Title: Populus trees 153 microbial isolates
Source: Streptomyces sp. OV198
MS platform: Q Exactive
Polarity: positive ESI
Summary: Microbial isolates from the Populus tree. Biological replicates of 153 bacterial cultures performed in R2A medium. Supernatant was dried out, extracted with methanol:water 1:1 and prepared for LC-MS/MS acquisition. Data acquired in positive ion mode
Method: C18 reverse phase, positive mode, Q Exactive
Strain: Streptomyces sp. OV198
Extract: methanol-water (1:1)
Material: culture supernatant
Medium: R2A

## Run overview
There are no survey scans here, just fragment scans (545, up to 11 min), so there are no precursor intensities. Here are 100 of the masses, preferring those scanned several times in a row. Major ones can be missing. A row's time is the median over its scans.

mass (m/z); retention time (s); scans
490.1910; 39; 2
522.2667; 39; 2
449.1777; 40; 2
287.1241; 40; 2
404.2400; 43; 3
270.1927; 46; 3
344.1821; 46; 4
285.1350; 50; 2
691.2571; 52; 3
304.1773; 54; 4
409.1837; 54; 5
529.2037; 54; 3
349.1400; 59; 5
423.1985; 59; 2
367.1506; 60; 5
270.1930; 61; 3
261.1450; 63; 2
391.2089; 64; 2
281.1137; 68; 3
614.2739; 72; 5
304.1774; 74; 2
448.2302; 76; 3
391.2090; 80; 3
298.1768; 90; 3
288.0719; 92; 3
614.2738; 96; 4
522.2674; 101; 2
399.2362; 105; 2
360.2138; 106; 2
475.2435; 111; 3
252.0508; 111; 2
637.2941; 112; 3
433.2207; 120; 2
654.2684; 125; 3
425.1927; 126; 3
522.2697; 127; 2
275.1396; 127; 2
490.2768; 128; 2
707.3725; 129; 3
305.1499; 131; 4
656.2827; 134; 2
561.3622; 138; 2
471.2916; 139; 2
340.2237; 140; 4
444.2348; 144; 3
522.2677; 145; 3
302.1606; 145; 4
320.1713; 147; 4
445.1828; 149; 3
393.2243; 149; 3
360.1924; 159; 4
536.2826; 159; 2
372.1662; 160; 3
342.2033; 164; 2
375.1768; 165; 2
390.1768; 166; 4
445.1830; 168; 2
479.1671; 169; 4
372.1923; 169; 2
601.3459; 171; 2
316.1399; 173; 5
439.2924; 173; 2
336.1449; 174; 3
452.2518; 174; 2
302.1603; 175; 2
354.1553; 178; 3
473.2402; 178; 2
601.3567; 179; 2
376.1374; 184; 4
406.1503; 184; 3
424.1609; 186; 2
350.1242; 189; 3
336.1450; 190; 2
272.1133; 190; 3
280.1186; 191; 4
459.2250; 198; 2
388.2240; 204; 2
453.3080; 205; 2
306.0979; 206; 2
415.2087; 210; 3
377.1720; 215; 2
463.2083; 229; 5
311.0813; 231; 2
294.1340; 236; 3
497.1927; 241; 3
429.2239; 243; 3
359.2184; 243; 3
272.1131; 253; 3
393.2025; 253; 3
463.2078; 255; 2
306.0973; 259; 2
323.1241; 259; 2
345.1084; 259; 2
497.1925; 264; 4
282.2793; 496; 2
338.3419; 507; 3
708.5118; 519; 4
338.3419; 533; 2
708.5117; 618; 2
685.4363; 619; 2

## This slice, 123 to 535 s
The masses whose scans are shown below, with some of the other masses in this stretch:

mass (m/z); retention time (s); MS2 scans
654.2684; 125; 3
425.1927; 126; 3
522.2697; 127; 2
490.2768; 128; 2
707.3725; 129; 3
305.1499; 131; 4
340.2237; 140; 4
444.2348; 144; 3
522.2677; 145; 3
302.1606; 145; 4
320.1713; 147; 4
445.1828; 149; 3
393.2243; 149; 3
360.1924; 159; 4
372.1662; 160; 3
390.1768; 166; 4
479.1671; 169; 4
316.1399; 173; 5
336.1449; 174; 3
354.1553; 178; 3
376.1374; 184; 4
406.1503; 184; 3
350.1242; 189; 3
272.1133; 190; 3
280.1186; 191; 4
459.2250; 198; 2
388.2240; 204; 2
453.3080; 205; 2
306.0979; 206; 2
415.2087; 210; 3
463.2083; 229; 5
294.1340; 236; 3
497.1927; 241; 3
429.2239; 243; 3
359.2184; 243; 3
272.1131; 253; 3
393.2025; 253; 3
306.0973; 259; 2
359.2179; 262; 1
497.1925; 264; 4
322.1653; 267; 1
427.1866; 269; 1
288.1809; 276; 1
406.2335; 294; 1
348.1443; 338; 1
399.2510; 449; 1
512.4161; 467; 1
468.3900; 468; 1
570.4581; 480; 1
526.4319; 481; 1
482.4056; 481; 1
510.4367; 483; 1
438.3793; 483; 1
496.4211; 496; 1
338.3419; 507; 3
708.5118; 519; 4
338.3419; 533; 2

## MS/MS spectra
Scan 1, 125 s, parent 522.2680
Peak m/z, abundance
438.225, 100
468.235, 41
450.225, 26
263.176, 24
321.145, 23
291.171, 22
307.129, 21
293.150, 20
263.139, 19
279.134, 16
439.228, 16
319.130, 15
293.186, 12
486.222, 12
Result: Unassigned.

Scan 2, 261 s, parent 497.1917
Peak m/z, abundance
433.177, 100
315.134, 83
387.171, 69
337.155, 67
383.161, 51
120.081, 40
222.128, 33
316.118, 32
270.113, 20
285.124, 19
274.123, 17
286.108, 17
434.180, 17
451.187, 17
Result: Ion formula C26H29N2O8+; adduct and structure open. Class: Carboxylic acids and derivatives.
Peaks: 222.128 C16H16N+ | 270.113 C16H16NO3+ | 274.123 C19H16NO+ | 285.124 C16H17N2O3+ | 286.108 C16H16NO4+ | 315.134 C17H19N2O4+ | 316.118 C17H18NO5+ | 337.155 C20H21N2O3+ | 383.161 C21H23N2O5+ | 387.171 C24H23N2O3+ | 433.177 C25H25N2O5+ (loss of CH2O2 + H2O) | 451.187 C25H27N2O6+ (loss of CH2O2)

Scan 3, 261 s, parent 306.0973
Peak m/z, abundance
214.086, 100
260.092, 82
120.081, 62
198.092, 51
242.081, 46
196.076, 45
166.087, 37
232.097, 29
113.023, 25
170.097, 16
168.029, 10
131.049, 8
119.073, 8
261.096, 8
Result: Ion formula C15H16NO6+; adduct and structure open. Class: Carboxylic acids and derivatives.
Peaks: 113.023 C5H5O3+ | 131.049 C9H7O+ | 166.087 C9H12NO2+ | 168.029 C7H6NO4+ | 170.097 C12H12N+ | 196.076 C13H10NO+ | 198.092 C13H12NO+ | 214.086 C13H12NO2+ (loss of C2H4O4) | 232.097 C13H14NO3+ (loss of C2H2O3) | 242.081 C14H12NO3+ (loss of CH2O2 + H2O) | 260.092 C14H14NO4+ (loss of CH2O2)

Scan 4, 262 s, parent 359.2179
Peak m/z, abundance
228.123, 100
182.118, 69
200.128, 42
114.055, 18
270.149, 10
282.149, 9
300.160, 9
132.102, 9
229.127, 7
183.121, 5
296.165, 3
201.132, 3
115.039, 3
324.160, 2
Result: Likely formula C17H30N2O6 ([M+H]+, ion C17H31N2O6+). Class: Carboxylic acids and derivatives.
Peaks: 114.055 C5H8NO2+ | 132.102 C6H14NO2+ | 182.118 C10H16NO2+ | 200.128 C10H18NO3+ | 228.123 C11H18NO4+ | 270.149 C17H20NO2+

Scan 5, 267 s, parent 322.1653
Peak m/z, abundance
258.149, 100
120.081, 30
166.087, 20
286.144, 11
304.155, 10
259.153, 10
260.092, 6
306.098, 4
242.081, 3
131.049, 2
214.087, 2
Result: Likely formula C17H23NO5 ([M+H]+, ion C17H24NO5+). Class: Carboxylic acids and derivatives.
Peaks: 166.087 C9H12NO2+ | 258.149 C16H20NO2+ (loss of CH2O2 + H2O) | 260.092 C14H14NO4+ | 286.144 C17H20NO3+ (loss of 2 H2O) | 304.155 C17H22NO4+ (loss of H2O)

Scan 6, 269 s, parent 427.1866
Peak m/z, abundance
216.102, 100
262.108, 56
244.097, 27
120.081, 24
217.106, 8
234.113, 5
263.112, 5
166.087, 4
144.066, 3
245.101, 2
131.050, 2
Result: Likely formula C23H26N2O6 ([M+H]+, ion C23H27N2O6+). Class: Carboxylic acids and derivatives.
Possible structures for C23H26N2O6 [M+H]+ (probability): O=C(CCCC(=O)NC(Cc1ccccc1)C(=O)O)NC(Cc1ccccc1)C(=O)O (in silico), p=0.12 | something else, p=0.88
Peaks: 166.087 C9H12NO2+ | 216.102 C13H14NO2+ | 234.113 C13H16NO3+ | 244.097 C14H14NO3+ | 262.108 C14H16NO4+

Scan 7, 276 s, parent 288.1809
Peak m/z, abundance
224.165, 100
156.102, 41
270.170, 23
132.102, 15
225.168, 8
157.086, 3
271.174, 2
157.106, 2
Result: Likely formula C14H25NO5 ([M+H]+, ion C14H26NO5+). Class: Carboxylic acids and derivatives.
Peaks: 132.102 C6H14NO2+ | 156.102 C8H14NO2+ | 224.165 C13H22NO2+ (loss of CH2O2 + H2O) | 270.170 C14H24NO4+ (loss of H2O)

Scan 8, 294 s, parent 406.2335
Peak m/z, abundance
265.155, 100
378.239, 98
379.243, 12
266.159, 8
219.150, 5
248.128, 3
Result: Formula only (level 4): C21H31N3O5, [M+H]+.
Peaks: 219.150 C13H19N2O+ | 265.155 C14H21N2O3+ | 378.239 C20H32N3O4+ (loss of CO)

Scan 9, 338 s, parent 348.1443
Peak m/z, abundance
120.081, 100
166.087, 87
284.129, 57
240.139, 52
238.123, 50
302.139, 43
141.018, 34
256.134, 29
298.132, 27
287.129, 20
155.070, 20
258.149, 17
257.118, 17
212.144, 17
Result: Likely formula C18H21NO6 ([M+H]+, ion C18H22NO6+). Class: Carboxylic acids and derivatives.
Peaks: 141.018 C6H5O4+ | 155.070 C8H11O3+ | 166.087 C9H12NO2+ | 212.144 C15H18N+ | 238.123 C16H16NO+ | 240.139 C16H18NO+ | 256.134 C16H18NO2+ (loss of C2H4O4) | 257.118 C16H17O3+ (loss of C2H5NO3) | 258.149 C16H20NO2+ (loss of C2H2O4) | 284.129 C17H18NO3+ (loss of CH2O2 + H2O) | 287.129 C17H19O4+ (loss of CH3NO2) | 302.139 C17H20NO4+ (loss of CH2O2)

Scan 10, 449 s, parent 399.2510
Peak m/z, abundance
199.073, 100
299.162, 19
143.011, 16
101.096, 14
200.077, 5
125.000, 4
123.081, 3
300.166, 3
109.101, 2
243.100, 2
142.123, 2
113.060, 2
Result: C18H39O7P, seen as [M+H]+. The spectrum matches Tri(butoxyethyl)phosphate, CCCCOCCOP(=O)(OCCOCCCC)OCCOCCCC (MSI level 2). Class: Organic acids and derivatives > Organic phosphoric acids and derivatives.
Peaks: 125.000 C2H6O4P+ | 143.011 C2H8O5P+ | 199.073 C6H16O5P+ | 243.100 C8H20O6P+ | 299.162 C12H28O6P+ (*OP(=O)(OCCOCCCC)OCCOCCCC)

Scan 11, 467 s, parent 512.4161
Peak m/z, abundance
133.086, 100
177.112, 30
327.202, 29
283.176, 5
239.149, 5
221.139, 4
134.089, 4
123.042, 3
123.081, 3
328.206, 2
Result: Likely formula C26H54O8 ([M+NH4]+, ion C26H58NO8+). Class: Organooxygen compounds.
Possible structures for C26H54O8 [M+NH4]+ (probability): Dodecylheptaglycol, CCCCCCCCCCCCOCCOCCOCCOCCOCCOCCOCCO, p=0.38 | CCCCCCCCCCC(C)OCCOCCOCCOCCOCCOCCOCCO (in silico), p=0.04 | CCCCCCCC(CCCC)OCCOCCOCCOCCOCCOCCOCCO, p=0.04 | something else, p=0.54
Peaks: 133.086 C6H13O3+ | 177.112 C8H17O4+ | 239.149 C10H23O6+ | 283.176 C12H27O7+ | 327.202 C14H31O8+

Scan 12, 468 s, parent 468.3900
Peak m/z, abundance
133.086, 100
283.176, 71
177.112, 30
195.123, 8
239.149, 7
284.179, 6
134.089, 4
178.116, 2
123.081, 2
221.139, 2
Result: Likely formula C24H50O7 ([M+NH4]+, ion C24H54NO7+). Class: Organooxygen compounds.
Peaks: 195.123 C8H19O5+ | 239.149 C10H23O6+ | 283.176 C12H27O7+

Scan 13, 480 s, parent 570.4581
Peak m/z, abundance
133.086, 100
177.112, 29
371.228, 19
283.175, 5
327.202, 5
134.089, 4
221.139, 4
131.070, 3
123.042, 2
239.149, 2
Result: Likely formula C29H60O9 ([M+NH4]+, ion C29H64NO9+). Class: Organooxygen compounds.
Possible structures for C29H60O9 [M+NH4]+ (probability): CCCCCCCCCCCC(C)OCCOCCOCCOCCOCCOCCOCCOCCO, p=0.27 | CCCCCCCCCCCCCOCCOCCOCCOCCOCCOCCOCCOCCO, p=0.18 | something else, p=0.55
Peaks: 133.086 C6H13O3+ | 177.112 C8H17O4+ | 221.139 C10H21O5+ | 283.175 C12H27O7+ | 327.202 C14H31O8+ | 371.228 C16H35O9+

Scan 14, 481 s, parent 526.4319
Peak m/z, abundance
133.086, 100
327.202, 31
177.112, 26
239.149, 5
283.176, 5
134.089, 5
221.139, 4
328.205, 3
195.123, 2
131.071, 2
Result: Likely formula C27H56O8 ([M+NH4]+, ion C27H60NO8+). Class: Organooxygen compounds.
Possible structures for C27H56O8 [M+NH4]+ (probability): CCCCCCCCCCCCCOCCOCCOCCOCCOCCOCCOCCO, p=0.17 | CCCCCCCCCCCC(C)OCCOCCOCCOCCOCCOCCOCCO (in silico), p=0.09 | something else, p=0.74
Peaks: 239.149 C10H23O6+ | 283.176 C12H27O7+ | 327.202 C14H31O8+

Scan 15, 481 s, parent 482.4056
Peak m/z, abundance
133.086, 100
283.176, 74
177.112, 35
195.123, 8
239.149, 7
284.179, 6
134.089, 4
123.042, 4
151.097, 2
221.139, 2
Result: Likely formula C25H52O7 ([M+NH4]+, ion C25H56NO7+). Class: Organooxygen compounds.
Possible structures for C25H52O7 [M+NH4]+ (probability): CCCCCCCCCCCCCOCCOCCOCCOCCOCCOCCO, p=0.24 | CCCCCCCCCCCC(C)OCCOCCOCCOCCOCCOCCO (in silico), p=0.08 | something else, p=0.68
Peaks: 195.123 C8H19O5+ | 239.149 C10H23O6+ | 283.176 C12H27O7+

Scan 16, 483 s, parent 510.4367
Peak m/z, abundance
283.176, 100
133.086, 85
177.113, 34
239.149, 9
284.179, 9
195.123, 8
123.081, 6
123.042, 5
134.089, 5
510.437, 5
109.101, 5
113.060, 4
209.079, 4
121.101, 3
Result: Likely formula C27H56O7 ([M+NH4]+, ion C27H60NO7+).
Possible structures for C27H56O7 [M+NH4]+ (probability): CCCCCCCCCCCCCCCOCCOCCOCCOCCOCCOCCO, p=0.33 | CCCCCCCCCCCCCC(C)OCCOCCOCCOCCOCCOCCO (in silico), p=0.06 | something else, p=0.61
Peaks: 109.101 C8H13+ | 113.060 C6H9O2+ | 123.081 C8H11O+ | 195.123 C8H19O5+ | 239.149 C10H23O6+ | 283.176 C12H27O7+ | 510.437 C27H60NO7+ (precursor)

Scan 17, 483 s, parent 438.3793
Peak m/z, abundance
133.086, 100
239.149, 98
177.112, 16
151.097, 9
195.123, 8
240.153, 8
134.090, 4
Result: Likely formula C23H48O6 ([M+NH4]+, ion C23H52NO6+). Class: Organooxygen compounds.
Possible structures for C23H48O6 [M+NH4]+ (probability): 2-[2-[2-[2-(2-tridecoxyethoxy)ethoxy]ethoxy]ethoxy]ethanol, CCCCCCCCCCCCCOCCOCCOCCOCCOCCO, p=0.13 | CCCCCCCCCCCC(C)OCCOCCOCCOCCOCCO (in silico), p=0.12 | something else, p=0.75
Peaks: 151.097 C6H15O4+ | 195.123 C8H19O5+ | 239.149 C10H23O6+

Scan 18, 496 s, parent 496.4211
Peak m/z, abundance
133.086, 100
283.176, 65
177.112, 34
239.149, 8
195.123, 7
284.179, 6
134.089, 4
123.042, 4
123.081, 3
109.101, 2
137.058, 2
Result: Likely formula C26H54O7 ([M+NH4]+, ion C26H58NO7+). Class: Organooxygen compounds.
Possible structures for C26H54O7 [M+NH4]+ (probability): 3,6,9,12,15,18-Hexaoxadotriacontan-1-ol, CCCCCCCCCCCCCCOCCOCCOCCOCCOCCOCCO, p=0.43 | CCCCCCCCCCCCC(C)OCCOCCOCCOCCOCCOCCO (in silico), p=0.07 | something else, p=0.50
Peaks: 195.123 C8H19O5+ | 239.149 C10H23O6+ | 283.176 C12H27O7+

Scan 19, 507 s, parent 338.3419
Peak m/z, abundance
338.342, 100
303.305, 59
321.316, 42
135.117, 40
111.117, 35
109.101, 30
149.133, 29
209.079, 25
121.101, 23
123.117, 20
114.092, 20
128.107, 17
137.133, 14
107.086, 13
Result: C22H43NO, [M+H]+: FA 22:1 amide or an isomer (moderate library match). Compound class: fatty acid amide.
Peaks: 109.101 C8H13+ | 111.117 C8H15+ | 114.092 C6H12NO+ | 121.101 C9H13+ | 123.117 C9H15+ | 128.107 C7H14NO+ | 135.117 C10H15+ | 137.133 C10H17+ | 149.133 C11H17+ | 303.305 C22H39+ (loss of H2O + NH3) | 321.316 C22H41O+ (loss of NH3) | 338.342 C22H44NO+ (precursor)

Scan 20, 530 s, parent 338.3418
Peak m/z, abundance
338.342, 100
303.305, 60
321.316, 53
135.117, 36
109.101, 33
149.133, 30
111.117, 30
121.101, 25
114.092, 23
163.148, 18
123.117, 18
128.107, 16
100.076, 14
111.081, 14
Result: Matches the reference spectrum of FA 22:1 amide: C22H43NO, ion [M+H]+. Belongs to fatty acid amide.
Peaks: 109.101 C8H13+ | 111.117 C8H15+ | 114.092 C6H12NO+ | 121.101 C9H13+ | 123.117 C9H15+ | 128.107 C7H14NO+ | 135.117 C10H15+ | 149.133 C11H17+ | 163.148 C12H19+ | 303.305 C22H39+ (loss of H2O + NH3) | 321.316 C22H41O+ (loss of NH3) | 338.342 C22H44NO+ (precursor)

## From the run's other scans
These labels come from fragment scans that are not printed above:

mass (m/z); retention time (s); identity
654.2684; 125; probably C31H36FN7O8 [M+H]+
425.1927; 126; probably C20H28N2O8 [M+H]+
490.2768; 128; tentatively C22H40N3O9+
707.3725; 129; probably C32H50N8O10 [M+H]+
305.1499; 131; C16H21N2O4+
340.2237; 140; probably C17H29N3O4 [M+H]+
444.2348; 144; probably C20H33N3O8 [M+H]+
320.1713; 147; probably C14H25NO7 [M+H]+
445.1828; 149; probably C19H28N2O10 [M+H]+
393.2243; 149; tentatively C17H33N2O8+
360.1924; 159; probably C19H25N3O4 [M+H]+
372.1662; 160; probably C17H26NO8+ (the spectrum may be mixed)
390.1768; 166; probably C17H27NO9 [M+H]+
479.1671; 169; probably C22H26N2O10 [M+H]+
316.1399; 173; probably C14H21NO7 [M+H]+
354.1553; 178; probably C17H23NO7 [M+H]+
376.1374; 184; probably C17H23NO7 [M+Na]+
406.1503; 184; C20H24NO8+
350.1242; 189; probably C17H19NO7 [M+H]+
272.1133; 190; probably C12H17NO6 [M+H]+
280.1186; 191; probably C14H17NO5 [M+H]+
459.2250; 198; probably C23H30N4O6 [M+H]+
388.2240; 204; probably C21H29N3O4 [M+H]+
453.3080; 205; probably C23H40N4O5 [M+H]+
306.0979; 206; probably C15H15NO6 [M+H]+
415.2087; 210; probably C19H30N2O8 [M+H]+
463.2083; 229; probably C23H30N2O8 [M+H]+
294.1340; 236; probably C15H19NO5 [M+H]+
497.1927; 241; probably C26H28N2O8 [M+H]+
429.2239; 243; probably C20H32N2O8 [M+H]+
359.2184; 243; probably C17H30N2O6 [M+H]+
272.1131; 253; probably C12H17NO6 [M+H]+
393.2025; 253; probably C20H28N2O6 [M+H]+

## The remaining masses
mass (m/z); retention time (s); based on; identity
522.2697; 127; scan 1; unknown
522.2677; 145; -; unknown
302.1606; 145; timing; probably [M+H-H2O]+ of the molecule that gives 320.1713 (C14H25NO7)
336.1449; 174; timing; probably [M+H-H2O]+ of the molecule that gives 354.1553 (C17H23NO7)
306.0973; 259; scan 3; C15H16NO6+
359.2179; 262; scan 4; probably C17H30N2O6 [M+H]+
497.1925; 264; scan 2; C26H29N2O8+
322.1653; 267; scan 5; probably C17H23NO5 [M+H]+
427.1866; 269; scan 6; probably C23H26N2O6 [M+H]+
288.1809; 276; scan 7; probably C14H25NO5 [M+H]+
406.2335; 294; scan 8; probably C21H31N3O5 [M+H]+
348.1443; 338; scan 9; probably C18H21NO6 [M+H]+
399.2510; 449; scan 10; putatively Tri(butoxyethyl)phosphate, C18H39O7P [M+H]+, usually a lab contaminant
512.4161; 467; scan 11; probably C26H54O8 [M+NH4]+
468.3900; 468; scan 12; probably C24H50O7 [M+NH4]+
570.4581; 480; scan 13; probably C29H60O9 [M+NH4]+
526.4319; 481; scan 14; probably C27H56O8 [M+NH4]+
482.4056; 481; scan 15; probably C25H52O7 [M+NH4]+
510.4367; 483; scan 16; probably C27H56O7 [M+NH4]+
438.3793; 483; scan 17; probably C23H48O6 [M+NH4]+
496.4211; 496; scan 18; probably C26H54O7 [M+NH4]+
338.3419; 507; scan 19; tentatively FA 22:1 amide or an isomer, C22H43NO [M+H]+, usually a lab contaminant
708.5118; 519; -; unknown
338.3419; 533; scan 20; putatively FA 22:1 amide, C22H43NO [M+H]+, usually a lab contaminant

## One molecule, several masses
- At 147 s, 2 masses probably come from one molecule, C14H25NO7: 320.1713 [M+H]+ and 302.1606 [M+H-H2O]+.
- At 178 s, 2 masses probably come from one molecule, C17H23NO7: 354.1553 [M+H]+ and 336.1449 [M+H-H2O]+.